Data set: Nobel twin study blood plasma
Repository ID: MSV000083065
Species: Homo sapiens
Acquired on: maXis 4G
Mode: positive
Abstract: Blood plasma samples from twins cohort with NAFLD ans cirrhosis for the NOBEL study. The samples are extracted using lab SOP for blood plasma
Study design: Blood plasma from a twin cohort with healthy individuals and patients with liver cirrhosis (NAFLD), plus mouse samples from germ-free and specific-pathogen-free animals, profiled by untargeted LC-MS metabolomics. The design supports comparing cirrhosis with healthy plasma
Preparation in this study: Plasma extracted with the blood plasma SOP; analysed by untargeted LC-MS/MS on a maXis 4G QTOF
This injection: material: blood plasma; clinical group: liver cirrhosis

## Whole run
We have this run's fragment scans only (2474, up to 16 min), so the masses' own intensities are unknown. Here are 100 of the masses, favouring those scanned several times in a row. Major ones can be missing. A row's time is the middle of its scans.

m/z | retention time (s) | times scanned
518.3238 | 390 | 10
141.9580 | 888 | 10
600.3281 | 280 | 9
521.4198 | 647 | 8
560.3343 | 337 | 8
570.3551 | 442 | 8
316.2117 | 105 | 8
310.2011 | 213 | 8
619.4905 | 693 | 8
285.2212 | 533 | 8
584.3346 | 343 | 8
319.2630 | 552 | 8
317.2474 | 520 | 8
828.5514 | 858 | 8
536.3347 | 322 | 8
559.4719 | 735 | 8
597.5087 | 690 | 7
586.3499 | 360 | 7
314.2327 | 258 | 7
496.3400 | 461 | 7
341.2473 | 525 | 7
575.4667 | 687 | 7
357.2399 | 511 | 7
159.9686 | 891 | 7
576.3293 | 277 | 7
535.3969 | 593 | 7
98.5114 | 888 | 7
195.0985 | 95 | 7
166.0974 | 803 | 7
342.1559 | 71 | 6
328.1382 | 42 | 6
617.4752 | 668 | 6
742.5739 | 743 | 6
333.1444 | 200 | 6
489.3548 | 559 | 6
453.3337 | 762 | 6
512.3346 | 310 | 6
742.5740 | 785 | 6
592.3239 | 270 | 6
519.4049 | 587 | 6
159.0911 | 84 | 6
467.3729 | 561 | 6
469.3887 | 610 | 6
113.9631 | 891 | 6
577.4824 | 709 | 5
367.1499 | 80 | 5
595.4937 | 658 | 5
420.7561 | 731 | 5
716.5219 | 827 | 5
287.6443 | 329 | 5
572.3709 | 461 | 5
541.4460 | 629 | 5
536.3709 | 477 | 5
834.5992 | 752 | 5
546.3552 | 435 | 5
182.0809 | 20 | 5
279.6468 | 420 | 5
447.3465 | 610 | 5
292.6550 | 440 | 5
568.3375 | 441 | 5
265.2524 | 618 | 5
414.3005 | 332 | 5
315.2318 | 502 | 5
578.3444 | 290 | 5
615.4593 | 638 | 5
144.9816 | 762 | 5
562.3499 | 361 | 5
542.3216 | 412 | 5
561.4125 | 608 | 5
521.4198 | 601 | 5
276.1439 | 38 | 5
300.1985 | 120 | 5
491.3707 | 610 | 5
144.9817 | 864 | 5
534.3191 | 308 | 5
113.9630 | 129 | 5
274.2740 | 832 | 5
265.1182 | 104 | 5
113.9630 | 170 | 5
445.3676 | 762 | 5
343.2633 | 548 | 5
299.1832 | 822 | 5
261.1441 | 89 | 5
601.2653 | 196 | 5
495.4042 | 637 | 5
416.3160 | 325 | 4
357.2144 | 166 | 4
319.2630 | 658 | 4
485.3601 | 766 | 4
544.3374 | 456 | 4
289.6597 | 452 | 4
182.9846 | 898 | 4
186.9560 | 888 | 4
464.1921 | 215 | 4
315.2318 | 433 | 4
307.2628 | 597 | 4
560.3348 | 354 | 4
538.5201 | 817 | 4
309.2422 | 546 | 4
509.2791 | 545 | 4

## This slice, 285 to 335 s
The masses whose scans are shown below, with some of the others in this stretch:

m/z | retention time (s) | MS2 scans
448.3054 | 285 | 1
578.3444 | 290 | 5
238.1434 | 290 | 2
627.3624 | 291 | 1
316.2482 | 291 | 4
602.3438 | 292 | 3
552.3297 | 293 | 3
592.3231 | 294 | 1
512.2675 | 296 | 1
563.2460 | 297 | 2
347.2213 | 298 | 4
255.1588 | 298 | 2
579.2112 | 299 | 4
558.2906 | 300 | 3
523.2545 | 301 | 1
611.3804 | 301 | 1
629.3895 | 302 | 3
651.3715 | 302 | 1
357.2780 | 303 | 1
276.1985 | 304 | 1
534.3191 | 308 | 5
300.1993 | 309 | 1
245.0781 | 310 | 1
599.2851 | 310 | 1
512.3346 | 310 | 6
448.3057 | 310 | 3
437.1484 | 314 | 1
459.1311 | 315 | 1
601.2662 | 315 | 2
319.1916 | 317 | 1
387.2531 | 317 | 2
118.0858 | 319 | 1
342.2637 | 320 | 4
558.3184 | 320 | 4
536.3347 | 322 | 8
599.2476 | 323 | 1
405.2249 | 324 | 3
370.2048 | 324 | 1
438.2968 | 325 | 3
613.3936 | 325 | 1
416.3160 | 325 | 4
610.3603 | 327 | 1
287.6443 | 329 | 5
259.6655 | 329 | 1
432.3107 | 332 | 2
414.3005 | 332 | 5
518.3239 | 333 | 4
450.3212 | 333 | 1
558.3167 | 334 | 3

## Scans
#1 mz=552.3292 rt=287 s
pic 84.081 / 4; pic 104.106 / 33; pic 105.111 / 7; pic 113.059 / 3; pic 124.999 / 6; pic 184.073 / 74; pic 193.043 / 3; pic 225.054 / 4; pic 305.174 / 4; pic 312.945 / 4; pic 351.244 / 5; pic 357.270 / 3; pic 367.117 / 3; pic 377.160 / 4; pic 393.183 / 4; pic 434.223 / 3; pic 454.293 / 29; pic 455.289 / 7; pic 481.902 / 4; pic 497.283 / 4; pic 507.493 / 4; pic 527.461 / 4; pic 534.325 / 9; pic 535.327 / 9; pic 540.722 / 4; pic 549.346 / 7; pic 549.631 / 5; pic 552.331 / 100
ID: Ion formula C26H51NO9P+; adduct and structure open. Estimated probability 0.96.
Peaks: m/z 552.331 C26H51NO9P+ precursor | m/z 455.289 C25H44O5P+ | m/z 454.293 C21H45NO7P+ (loss of C5H6O2) | m/z 225.054 C14H9O3+ | m/z 184.073 C5H15NO4P+ | m/z 124.999 C2H6O4P+ | m/z 113.059 C6H9O2+ | m/z 104.106 C5H14NO+ | m/z 84.081 C5H10N+

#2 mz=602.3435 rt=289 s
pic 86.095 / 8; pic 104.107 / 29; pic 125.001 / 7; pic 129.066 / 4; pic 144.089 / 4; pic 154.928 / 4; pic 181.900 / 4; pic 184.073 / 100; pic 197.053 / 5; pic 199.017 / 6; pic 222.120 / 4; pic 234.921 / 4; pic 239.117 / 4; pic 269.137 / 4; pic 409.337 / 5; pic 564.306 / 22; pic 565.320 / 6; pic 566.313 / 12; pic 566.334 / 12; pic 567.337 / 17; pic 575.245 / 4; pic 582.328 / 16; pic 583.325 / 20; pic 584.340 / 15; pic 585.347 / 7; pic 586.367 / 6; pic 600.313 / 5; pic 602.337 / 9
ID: A weak lead: PC 22:4;O, C30H52NO9P, [M+H]+. Estimated probability 0.58.
Peaks: m/z 602.337 C30H53NO9P+ precursor | m/z 583.325 C30H50NO8P+• | m/z 184.073 C5H15NO4P+ | m/z 104.107 C5H14NO+ | m/z 86.095 C5H12N+

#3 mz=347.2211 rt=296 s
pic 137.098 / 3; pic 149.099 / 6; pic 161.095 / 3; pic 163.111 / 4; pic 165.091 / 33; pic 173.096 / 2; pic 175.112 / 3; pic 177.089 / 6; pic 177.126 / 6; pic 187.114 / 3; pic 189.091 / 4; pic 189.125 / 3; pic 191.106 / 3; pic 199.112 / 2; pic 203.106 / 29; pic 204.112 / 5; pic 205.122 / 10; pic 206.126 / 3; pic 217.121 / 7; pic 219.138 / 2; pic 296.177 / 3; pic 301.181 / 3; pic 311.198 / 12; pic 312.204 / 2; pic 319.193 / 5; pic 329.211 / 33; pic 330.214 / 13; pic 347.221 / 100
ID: Ion C21H31O4+, likely [M+H]+ of C21H30O4; structure open. Estimated probability 0.92.
Candidates for C21H30O4 [M+H]+, with the chance of each: 0.13 Cc1c(C)c2c(c(C)c1O)C=CC(C)(CCCC(C)CCC(=O)O)O2 (in silico) | 0.87 other
Peaks: m/z 347.221 C21H31O4+ precursor | m/z 329.211 C21H29O3+ (loss of H2O) | m/z 296.177 C20H24O2+• | m/z 219.138 C14H19O2+ | m/z 217.121 C14H17O2+ | m/z 205.122 C13H17O2+ | m/z 203.106 C13H15O2+ | m/z 199.112 C14H15O+ | m/z 191.106 C12H15O2+ | m/z 189.091 C12H13O2+ | m/z 175.112 C12H15O+ | m/z 173.096 C12H13O+ | m/z 165.091 C10H13O2+ | m/z 163.111 C11H15O+ | m/z 161.095 C11H13O+

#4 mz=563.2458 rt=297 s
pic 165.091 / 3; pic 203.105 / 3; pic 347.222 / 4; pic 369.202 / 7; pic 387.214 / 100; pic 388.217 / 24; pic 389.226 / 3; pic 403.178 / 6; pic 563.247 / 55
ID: Ion C27H40NaO11+, likely [M+Na]+ of C27H40O11; structure open. Estimated probability 0.93.
Peaks: m/z 563.247 C27H40NaO11+ precursor | m/z 387.214 C21H32NaO5+ | m/z 369.202 C21H30NaO4+

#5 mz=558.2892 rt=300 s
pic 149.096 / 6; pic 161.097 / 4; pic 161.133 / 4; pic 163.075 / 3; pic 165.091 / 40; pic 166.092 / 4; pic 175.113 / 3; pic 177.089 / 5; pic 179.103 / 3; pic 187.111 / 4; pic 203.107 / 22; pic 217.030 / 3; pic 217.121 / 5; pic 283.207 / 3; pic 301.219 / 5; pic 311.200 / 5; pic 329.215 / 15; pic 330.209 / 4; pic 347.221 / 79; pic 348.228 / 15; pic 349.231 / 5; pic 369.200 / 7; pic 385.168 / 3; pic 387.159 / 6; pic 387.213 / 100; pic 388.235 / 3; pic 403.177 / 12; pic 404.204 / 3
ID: Appears at about the same time as scan 4, and the two masses fit one molecule, C27H40O11, as [M+Na]+ there and [M+NH4]+ here. The ion is then C27H44NO11+.
Peaks: m/z 348.228 C21H32O4+• | m/z 347.221 C21H31O4+ | m/z 217.121 C14H17O2+ | m/z 203.107 C13H15O2+ | m/z 165.091 C10H13O2+ | m/z 149.096 C10H13O+

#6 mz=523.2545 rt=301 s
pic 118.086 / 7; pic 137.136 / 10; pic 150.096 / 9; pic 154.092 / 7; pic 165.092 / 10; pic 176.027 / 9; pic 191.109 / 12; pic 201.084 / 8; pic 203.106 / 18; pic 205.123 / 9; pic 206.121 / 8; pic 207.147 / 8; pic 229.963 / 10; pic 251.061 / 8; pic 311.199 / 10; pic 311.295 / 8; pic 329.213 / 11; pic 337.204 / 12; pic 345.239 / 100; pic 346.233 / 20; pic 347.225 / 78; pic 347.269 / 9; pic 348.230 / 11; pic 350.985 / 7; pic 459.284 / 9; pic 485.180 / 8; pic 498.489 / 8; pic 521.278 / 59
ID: Low-mass fragments fit 118.086 C5H12NO2+. No formula scored well. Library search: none.

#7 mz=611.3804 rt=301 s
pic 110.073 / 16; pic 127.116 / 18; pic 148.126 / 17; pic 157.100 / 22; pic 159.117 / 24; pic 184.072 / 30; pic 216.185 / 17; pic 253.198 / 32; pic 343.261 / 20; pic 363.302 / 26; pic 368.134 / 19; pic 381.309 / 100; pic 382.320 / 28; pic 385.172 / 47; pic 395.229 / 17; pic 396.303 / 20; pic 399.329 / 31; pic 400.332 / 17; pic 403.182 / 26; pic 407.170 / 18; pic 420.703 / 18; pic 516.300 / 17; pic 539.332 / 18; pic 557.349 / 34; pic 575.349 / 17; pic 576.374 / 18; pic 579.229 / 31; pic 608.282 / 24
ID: Losses from the precursor: 3 H2O to 557.349. No formula scored well. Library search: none.

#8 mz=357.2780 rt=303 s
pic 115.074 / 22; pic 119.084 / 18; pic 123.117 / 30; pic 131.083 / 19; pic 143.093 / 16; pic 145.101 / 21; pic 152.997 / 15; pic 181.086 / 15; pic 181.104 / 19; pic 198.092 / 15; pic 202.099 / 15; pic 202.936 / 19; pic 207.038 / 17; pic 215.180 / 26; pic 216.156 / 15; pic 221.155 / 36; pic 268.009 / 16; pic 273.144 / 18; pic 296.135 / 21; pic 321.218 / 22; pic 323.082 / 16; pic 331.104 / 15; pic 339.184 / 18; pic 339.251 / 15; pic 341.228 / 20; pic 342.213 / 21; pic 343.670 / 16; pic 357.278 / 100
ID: Best ion formula, uncertain: C24H37O2+. This scan alone may not settle the call. Much of the strong signal is not assigned to this ion.

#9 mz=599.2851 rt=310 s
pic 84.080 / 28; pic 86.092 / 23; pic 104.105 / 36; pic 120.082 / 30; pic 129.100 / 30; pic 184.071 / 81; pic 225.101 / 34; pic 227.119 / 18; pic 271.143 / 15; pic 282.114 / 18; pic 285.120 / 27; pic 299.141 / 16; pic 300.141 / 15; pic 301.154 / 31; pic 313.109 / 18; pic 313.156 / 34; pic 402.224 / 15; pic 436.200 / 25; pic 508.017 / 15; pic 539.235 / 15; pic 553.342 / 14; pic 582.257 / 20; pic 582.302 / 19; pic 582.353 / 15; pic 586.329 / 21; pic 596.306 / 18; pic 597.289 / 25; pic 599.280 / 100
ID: Losses from the precursor: NH3 to 582.257. Low-mass fragments fit 84.080 C5H10N+. Possible markers: 84.080 (lysine or pipecolate immonium). No formula scored well. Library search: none.

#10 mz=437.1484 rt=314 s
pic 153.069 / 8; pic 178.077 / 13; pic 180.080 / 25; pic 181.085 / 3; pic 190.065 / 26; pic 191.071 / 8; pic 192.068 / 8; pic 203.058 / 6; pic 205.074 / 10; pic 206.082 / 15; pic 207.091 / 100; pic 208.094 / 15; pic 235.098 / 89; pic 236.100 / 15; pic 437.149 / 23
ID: Neutral formula C22H21ClN6O2 ([M+H]+); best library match Losartan carboxylic acid, SMILES CCCCc1nc(Cl)c(C(=O)O)n1Cc1ccc(-c2ccccc2-c2nn[nH]n2)cc1. Stereochemistry is not determined. Belongs to Benzene and substituted derivatives.
Peaks: m/z 437.149 C22H22ClN6O2+ precursor | m/z 235.098 C14H11N4+ from *Cc1ccc(-c2ccccc2-c2nn[nH]n2)cc1 | m/z 207.091 C14H11N2+ | m/z 205.074 C14H9N2+ | m/z 203.058 C8H12ClN2O2+ from *n1c(CCCC)nc(Cl)c1C(=O)O | m/z 190.065 C14H8N+ | m/z 180.080 C13H10N+ | m/z 178.077 C14H10+• | m/z 153.069 C12H9+

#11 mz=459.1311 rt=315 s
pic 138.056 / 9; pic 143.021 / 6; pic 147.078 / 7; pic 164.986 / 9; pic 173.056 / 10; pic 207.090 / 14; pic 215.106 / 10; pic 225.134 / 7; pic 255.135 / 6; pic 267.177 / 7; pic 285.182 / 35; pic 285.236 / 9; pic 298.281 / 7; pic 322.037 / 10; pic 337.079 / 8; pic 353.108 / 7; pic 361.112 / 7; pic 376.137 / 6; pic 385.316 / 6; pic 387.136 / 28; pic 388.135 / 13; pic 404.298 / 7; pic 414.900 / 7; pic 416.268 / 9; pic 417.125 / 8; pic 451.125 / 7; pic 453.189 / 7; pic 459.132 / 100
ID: Elutes with scan 10, and together they fit one molecule, C22H21ClN6O2, as [M+H]+ there and [M+Na]+ here. That would make the ion C22H21ClN6NaO2+.

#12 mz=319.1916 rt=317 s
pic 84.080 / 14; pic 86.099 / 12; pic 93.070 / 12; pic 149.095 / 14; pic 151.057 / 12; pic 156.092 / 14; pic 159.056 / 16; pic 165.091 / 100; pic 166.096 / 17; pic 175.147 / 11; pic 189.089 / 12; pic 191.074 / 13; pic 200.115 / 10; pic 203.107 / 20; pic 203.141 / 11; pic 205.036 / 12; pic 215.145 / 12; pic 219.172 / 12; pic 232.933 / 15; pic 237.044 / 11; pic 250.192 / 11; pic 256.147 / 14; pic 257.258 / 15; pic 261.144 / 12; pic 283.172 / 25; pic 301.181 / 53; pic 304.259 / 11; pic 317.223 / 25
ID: Losses from the precursor: H2O to 301.181. Low-mass fragments fit 165.091 C10H13O2+, 84.080 C5H10N+. No formula scored well. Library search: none.

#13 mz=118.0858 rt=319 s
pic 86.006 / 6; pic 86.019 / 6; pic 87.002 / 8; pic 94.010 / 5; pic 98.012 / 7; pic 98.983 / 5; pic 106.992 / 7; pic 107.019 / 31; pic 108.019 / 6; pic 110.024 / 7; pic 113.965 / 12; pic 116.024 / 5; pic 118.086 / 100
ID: No formula scored well. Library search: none.

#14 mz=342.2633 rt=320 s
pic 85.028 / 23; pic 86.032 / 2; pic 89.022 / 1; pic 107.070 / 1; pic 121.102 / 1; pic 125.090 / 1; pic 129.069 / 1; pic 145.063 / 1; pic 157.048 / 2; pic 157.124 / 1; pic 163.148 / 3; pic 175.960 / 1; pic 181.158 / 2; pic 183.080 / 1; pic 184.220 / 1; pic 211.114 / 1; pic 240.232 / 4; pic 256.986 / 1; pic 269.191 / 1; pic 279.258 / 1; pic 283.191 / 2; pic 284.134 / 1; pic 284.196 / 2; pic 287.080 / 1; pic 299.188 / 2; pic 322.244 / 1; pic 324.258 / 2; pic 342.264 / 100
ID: Ion formula C19H36NO4+; adduct and structure open. Estimated probability 0.99. Likely class: Fatty Acyls.
Peaks: m/z 342.264 C19H36NO4+ precursor | m/z 283.191 C16H27O4+ (loss of C3H9N) | m/z 240.232 C15H30NO+ | m/z 181.158 C12H21O+ | m/z 163.148 C12H19+ | m/z 145.063 C10H9O+ | m/z 121.102 C9H13+ | m/z 107.070 C4H11O3+ | m/z 85.028 C4H5O2+

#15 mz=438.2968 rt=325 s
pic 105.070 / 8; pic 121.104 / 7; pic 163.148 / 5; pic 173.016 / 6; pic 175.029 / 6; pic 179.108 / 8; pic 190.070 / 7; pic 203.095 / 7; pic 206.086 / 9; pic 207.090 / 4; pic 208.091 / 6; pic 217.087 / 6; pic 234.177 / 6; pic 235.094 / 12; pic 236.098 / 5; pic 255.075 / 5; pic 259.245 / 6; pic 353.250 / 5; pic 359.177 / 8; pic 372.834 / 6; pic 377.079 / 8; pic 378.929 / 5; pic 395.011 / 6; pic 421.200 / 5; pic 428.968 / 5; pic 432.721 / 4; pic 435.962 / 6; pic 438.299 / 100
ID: Ion formula C26H41NNaO3+; adduct and structure open. Another ion of the same compound would help confirm this.

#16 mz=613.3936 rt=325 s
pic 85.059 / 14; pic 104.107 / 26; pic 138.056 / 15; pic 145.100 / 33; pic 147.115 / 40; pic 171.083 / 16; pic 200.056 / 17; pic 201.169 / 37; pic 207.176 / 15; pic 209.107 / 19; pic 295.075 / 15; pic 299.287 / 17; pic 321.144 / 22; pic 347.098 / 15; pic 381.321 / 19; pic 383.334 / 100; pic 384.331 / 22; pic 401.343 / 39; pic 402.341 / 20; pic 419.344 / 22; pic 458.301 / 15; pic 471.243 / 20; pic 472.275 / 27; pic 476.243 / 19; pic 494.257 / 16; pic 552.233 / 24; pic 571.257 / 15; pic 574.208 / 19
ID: Ion formula C33H57O10+; adduct and structure open. This scan alone may not settle the call. Much of the strong signal is not assigned to this ion.

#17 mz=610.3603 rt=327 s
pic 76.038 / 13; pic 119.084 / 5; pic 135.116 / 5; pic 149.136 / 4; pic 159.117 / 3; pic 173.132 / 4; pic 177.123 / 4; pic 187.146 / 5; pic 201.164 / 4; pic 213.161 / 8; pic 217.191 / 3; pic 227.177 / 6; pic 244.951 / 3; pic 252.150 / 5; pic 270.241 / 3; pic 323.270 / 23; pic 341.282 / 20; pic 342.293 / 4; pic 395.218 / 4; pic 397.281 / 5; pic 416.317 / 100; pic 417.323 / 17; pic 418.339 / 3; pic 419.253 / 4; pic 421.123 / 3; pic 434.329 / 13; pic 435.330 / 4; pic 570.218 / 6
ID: Best ion formula, uncertain: C32H52NO10+.

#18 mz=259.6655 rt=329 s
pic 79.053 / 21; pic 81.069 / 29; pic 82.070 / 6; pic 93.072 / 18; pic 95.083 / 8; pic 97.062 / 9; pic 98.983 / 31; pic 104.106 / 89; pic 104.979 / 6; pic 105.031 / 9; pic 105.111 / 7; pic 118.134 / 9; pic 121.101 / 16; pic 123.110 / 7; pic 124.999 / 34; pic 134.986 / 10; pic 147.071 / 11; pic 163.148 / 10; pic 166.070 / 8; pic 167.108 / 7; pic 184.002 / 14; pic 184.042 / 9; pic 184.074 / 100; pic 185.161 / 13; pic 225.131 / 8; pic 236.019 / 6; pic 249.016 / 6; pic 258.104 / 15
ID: No formula scored well. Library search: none.

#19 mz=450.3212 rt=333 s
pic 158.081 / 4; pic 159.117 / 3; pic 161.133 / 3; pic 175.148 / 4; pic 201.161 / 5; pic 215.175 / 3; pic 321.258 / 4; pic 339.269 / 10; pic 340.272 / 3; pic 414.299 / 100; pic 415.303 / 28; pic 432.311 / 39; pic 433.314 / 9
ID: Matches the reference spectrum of Glycoursodeoxycholic acid. Formula C26H43NO5, ion [M+H]+, structure CC(CCC(=O)NCC(=O)O)C1CCC2C3C(O)CC4CC(O)CCC4(C)C3CCC12C. Class: Steroids and steroid derivatives.
Peaks: m/z 414.299 C26H40NO3+ (loss of 2 H2O) | m/z 321.258 C24H33+ | m/z 175.148 C13H19+ | m/z 158.081 C7H12NO3+ from *C(C)CCC(=O)NCC(=O)O

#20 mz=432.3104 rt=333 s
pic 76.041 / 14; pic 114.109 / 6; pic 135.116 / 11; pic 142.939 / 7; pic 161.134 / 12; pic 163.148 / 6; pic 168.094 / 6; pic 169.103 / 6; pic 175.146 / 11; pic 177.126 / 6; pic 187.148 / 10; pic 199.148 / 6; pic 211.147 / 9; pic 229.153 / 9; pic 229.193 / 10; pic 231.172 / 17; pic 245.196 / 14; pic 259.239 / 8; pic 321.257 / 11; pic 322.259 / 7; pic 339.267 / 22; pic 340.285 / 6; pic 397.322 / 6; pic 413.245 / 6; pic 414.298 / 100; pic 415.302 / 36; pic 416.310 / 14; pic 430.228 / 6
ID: Appears at about the same time as scan 19, and the two masses fit one molecule, C26H43NO5, as [M+H]+ there and [M+H-H2O]+ here. That would make the ion C26H42NO4+.
Peaks: m/z 414.298 C26H40NO3+ (loss of H2O) | m/z 339.267 C24H35O+ (loss of C2H7NO3) | m/z 321.257 C24H33+ | m/z 211.147 C16H19+ | m/z 199.148 C15H19+ | m/z 187.148 C14H19+ | m/z 177.126 C12H17O+ | m/z 163.148 C12H19+ | m/z 135.116 C10H15+

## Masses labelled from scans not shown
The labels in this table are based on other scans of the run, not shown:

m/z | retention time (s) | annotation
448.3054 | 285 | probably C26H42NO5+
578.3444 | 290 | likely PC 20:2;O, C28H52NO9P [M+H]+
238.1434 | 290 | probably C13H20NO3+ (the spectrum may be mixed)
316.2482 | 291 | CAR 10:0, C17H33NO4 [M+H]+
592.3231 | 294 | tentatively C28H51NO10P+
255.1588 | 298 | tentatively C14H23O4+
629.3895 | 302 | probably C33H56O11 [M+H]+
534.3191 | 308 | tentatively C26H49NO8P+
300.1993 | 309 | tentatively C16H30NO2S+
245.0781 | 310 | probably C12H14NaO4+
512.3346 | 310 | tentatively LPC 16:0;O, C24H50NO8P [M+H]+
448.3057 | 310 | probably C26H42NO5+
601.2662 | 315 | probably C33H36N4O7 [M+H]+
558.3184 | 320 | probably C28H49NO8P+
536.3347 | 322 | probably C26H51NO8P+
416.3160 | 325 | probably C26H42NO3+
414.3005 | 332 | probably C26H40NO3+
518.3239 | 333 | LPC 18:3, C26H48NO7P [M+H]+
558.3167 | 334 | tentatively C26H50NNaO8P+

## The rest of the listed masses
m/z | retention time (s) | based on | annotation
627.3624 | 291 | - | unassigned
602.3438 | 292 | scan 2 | tentatively PC 22:4;O, C30H52NO9P [M+H]+
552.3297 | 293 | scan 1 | C26H51NO9P+
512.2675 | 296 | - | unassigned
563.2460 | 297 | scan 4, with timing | probably [M+Na]+ of the molecule that gives 558.2906 (C27H40O11)
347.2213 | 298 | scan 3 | probably C21H30O4 [M+H]+
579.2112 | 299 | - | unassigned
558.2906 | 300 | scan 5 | probably C27H40O11 [M+NH4]+
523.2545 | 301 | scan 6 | unassigned
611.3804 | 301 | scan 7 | unassigned
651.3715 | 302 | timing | probably [M+Na]+ of the molecule that gives 629.3895 (C33H56O11)
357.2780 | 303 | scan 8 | tentatively C24H37O2+ (the spectrum may be mixed)
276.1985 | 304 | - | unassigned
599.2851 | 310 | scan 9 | unassigned
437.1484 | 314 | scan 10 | putatively Losartan carboxylic acid, C22H21ClN6O2 [M+H]+
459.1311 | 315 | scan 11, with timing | probably [M+Na]+ of the molecule that gives 437.1484 (putatively Losartan carboxylic acid)
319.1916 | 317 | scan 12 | unassigned
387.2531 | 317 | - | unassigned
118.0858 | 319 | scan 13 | unassigned
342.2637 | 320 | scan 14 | C19H36NO4+
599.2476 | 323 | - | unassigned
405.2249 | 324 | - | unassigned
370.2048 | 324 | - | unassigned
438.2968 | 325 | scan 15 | probably C26H41NNaO3+
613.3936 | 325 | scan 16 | probably C33H57O10+ (the spectrum may be mixed)
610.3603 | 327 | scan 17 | tentatively C32H52NO10+
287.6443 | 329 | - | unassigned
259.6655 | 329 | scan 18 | unassigned
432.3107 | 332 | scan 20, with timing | probably [M+H-H2O]+ of the molecule that gives 450.3212 (putatively Glycoursodeoxycholic acid)
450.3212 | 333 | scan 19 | putatively Glycoursodeoxycholic acid, C26H43NO5 [M+H]+

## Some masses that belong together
- At 300 s, 2 masses probably come from one molecule, C27H40O11: 558.2906 [M+NH4]+ and 563.2460 [M+Na]+.
- At 302 s, 2 masses probably come from one molecule, C33H56O11: 629.3895 [M+H]+ and 651.3715 [M+Na]+.
- At 314 s, 2 masses probably come from one molecule, putatively Losartan carboxylic acid (C22H21ClN6O2): 437.1484 [M+H]+ and 459.1311 [M+Na]+.
- At 333 s, 2 masses probably come from one molecule, putatively Glycoursodeoxycholic acid (C26H43NO5): 450.3212 [M+H]+ and 432.3107 [M+H-H2O]+.